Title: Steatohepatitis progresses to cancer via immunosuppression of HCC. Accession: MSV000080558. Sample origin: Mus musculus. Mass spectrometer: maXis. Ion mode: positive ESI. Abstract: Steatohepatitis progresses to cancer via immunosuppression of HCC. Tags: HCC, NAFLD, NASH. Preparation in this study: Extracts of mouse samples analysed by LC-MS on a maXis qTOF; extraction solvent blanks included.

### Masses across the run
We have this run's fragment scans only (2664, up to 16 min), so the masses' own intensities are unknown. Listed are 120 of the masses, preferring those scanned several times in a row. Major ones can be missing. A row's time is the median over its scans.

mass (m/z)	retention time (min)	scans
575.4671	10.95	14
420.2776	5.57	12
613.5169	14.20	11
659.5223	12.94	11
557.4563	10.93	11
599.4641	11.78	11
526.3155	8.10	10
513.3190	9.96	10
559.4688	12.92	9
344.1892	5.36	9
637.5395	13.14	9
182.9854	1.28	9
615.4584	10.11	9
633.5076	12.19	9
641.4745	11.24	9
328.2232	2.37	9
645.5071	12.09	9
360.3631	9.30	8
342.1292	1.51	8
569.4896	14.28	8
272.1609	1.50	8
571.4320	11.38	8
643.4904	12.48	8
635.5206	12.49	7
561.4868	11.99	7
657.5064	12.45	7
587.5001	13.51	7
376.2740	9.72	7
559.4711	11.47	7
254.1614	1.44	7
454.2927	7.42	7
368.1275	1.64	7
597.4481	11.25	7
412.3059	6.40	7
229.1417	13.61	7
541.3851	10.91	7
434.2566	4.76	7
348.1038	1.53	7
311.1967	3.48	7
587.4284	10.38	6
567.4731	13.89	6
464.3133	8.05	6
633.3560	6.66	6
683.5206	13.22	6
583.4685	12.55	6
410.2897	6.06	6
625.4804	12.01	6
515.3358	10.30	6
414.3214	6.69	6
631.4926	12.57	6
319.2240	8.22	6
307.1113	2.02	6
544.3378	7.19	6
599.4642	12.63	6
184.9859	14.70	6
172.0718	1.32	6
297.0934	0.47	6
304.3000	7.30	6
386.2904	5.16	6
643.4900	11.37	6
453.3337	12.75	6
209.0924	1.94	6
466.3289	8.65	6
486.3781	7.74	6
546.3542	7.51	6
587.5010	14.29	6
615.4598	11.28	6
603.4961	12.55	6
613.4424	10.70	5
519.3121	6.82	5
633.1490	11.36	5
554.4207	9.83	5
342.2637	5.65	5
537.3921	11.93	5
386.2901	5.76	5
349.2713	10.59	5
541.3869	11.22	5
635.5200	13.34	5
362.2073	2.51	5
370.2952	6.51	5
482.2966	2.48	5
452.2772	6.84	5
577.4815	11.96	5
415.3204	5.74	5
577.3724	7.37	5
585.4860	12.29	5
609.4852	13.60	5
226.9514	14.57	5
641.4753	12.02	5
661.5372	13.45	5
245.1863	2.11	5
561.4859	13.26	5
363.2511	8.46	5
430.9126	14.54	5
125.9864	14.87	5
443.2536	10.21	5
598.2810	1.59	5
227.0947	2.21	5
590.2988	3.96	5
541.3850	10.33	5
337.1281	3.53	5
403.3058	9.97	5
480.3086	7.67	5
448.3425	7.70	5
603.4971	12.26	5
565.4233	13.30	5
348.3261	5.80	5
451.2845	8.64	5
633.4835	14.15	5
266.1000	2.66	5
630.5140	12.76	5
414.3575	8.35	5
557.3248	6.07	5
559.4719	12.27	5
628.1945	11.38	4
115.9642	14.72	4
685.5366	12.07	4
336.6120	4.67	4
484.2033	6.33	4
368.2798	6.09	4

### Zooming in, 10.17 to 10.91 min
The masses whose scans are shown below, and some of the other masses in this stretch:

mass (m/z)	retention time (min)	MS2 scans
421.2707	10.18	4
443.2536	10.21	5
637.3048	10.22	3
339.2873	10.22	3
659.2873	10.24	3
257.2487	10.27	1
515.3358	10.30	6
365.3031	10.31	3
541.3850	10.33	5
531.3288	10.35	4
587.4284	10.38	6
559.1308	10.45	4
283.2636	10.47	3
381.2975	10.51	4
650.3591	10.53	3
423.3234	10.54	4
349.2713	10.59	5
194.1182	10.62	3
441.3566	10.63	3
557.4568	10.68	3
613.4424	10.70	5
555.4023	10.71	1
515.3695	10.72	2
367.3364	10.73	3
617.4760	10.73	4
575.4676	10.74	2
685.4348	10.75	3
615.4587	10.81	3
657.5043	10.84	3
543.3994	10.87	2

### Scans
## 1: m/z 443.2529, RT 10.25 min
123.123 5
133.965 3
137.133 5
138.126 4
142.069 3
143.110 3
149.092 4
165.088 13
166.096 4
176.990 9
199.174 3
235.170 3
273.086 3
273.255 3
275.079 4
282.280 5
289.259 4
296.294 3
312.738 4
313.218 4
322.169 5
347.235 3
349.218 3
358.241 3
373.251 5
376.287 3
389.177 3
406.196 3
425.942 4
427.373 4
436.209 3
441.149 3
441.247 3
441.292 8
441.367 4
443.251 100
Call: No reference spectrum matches. Formula: undetermined. By mass alone: 137.133 C10H17+.

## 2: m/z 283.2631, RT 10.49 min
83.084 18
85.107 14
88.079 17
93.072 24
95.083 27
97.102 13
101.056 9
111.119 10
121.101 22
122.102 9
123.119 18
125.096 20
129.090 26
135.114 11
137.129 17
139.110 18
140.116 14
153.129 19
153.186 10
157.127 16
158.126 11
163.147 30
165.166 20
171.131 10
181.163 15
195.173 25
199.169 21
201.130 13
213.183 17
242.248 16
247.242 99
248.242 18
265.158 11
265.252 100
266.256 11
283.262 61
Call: Composition C18H35O2+; not identified further. (p = 1.00).
Peaks:
  m/z 83.084 C6H11+
  m/z 97.102 C7H13+
  m/z 121.101 C9H13+
  m/z 125.096 C8H13O+
  m/z 129.090 C7H13O2+
  m/z 139.110 C9H15O+
  m/z 153.129 C10H17O+
  m/z 195.173 C13H23O+ loss of C5H12O
  m/z 199.169 C12H23O2+ loss of C6H12
  m/z 213.183 C13H25O2+ loss of C5H10
  m/z 247.242 C18H31+ loss of 2 H2O
  m/z 265.252 C18H33O+ loss of H2O
  m/z 283.262 C18H35O2+ (precursor)

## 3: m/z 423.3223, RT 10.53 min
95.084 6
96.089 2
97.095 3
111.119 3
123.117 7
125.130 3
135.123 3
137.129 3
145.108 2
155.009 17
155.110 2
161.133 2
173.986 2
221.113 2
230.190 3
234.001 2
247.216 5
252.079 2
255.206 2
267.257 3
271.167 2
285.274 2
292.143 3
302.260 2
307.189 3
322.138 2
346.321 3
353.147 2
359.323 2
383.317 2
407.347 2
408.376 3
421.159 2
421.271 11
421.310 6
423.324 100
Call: Composition C27H44NaO2+; not identified further. Another ion of the same compound would help confirm this.

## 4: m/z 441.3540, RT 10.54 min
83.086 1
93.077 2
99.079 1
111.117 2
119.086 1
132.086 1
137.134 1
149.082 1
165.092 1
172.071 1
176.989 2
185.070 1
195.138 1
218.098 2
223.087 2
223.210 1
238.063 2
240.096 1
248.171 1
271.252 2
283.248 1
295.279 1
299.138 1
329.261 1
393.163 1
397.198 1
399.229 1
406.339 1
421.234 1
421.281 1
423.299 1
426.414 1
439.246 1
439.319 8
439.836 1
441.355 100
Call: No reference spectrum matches. Formula: undetermined. By mass alone: 137.134 C10H17+, 119.086 C9H11+, 111.117 C8H15+, 83.086 C6H11+.

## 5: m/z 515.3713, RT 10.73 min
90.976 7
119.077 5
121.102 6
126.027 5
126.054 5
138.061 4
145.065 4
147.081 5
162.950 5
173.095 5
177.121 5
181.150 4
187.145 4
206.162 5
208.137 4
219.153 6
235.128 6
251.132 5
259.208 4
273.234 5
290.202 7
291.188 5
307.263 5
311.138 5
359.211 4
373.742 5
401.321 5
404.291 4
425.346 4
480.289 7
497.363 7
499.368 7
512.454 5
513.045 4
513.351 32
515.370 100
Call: Tentative composition C30H52NaO5+. This scan alone may not settle the call.

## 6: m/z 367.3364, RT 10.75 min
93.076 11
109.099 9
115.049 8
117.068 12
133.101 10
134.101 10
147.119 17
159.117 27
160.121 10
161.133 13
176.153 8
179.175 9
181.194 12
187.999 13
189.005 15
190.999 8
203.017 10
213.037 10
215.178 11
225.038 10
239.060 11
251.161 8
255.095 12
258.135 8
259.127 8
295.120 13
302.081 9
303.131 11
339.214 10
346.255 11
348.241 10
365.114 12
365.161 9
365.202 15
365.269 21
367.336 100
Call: Composition C27H43+; not identified further. This scan alone may not settle the call.

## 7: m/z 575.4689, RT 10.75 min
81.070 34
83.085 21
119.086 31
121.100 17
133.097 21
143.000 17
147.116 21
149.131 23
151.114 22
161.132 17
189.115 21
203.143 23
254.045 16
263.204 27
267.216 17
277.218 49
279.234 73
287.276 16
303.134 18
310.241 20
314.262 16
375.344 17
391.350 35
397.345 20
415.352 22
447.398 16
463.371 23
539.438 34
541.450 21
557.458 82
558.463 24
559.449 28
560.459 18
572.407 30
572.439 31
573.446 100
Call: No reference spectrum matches. Formula: undetermined. Losses from the precursor: H2O to 557.458. By mass alone: 83.085 C6H11+, 81.070 C6H9+.

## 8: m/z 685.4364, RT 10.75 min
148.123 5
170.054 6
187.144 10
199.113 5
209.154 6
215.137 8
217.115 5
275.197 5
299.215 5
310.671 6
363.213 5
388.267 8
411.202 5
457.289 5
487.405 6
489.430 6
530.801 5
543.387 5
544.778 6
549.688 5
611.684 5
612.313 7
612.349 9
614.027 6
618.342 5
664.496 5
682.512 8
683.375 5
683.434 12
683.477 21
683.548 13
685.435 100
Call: Composition C42H63NaO4P+; not identified further. Another ion of the same compound would help confirm this.

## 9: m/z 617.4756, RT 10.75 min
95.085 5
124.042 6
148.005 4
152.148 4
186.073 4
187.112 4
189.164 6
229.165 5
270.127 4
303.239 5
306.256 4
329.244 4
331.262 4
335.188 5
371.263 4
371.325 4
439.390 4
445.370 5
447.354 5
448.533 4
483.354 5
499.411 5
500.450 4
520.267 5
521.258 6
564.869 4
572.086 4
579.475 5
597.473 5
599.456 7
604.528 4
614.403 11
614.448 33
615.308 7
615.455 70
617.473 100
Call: Tentative composition C36H66NaO6+. This scan alone may not settle the call.

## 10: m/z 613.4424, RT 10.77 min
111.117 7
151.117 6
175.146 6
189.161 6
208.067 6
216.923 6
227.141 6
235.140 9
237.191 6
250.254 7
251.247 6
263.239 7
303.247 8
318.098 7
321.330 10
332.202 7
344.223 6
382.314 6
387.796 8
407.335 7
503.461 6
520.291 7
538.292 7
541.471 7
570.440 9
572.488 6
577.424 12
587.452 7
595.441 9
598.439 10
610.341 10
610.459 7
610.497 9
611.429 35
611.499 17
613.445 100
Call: Tentative composition C38H61O6+. This scan alone may not settle the call.

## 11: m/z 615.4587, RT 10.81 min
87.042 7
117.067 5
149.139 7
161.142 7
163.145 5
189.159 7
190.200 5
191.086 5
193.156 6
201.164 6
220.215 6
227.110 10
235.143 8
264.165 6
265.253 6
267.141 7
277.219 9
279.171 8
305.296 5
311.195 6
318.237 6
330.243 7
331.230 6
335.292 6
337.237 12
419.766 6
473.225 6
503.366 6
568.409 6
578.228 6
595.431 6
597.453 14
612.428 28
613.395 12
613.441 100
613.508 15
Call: Tentative composition C36H64NaO6+. This scan alone may not settle the call.

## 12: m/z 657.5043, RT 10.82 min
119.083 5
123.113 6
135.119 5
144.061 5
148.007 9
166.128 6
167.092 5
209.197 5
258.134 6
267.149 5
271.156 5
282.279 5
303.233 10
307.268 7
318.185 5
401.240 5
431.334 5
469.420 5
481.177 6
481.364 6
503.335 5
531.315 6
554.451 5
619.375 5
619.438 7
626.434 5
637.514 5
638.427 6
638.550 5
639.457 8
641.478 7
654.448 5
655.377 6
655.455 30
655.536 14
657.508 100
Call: Tentative composition C39H70NaO6+. Another ion of the same compound would help confirm this.

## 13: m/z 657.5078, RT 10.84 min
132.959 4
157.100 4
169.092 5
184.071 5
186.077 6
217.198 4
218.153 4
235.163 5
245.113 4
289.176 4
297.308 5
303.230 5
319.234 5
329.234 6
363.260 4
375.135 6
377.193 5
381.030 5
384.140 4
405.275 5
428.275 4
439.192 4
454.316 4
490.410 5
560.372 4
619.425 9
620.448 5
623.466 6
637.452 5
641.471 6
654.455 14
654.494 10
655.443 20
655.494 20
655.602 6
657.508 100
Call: Tentative composition C39H70NaO6+. Another ion of the same compound would help confirm this.

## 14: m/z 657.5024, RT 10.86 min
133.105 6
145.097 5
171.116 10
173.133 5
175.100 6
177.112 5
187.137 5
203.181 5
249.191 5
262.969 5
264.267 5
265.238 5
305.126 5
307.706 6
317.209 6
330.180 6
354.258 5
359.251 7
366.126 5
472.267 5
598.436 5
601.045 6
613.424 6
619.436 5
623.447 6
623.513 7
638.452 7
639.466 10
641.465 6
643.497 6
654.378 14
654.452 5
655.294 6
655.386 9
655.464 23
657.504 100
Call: Tentative composition C39H70NaO6+. Another ion of the same compound would help confirm this.

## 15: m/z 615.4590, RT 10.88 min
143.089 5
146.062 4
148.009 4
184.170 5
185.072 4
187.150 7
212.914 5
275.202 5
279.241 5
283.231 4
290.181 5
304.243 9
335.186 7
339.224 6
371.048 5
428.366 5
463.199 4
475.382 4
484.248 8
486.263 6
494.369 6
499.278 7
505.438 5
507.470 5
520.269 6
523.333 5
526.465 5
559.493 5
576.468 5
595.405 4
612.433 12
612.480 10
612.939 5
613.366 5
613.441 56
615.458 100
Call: Tentative composition C36H64NaO6+. This scan alone may not settle the call.

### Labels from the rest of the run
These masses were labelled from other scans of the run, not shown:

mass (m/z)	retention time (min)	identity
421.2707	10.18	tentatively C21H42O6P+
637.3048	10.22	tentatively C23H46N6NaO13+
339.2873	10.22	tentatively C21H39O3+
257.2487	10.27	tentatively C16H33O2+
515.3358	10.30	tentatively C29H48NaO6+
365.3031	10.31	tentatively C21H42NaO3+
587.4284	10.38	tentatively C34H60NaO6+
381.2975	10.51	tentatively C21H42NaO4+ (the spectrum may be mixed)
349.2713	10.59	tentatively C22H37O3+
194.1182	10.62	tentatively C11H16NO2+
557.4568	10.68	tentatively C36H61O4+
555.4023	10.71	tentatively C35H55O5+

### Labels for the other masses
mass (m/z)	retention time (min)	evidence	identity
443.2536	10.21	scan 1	not assigned
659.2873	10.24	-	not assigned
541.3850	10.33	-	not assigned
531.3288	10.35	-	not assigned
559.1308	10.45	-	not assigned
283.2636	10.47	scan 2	C18H35O2+
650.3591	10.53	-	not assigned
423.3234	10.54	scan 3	probably C27H44NaO2+
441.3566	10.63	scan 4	not assigned
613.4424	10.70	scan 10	tentatively C38H61O6+
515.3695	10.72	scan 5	tentatively C30H52NaO5+
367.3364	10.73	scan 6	probably C27H43+
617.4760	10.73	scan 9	tentatively C36H66NaO6+
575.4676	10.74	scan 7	not assigned
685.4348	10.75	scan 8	probably C42H63NaO4P+
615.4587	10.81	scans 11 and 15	tentatively C36H64NaO6+
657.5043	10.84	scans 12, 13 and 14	tentatively C39H70NaO6+
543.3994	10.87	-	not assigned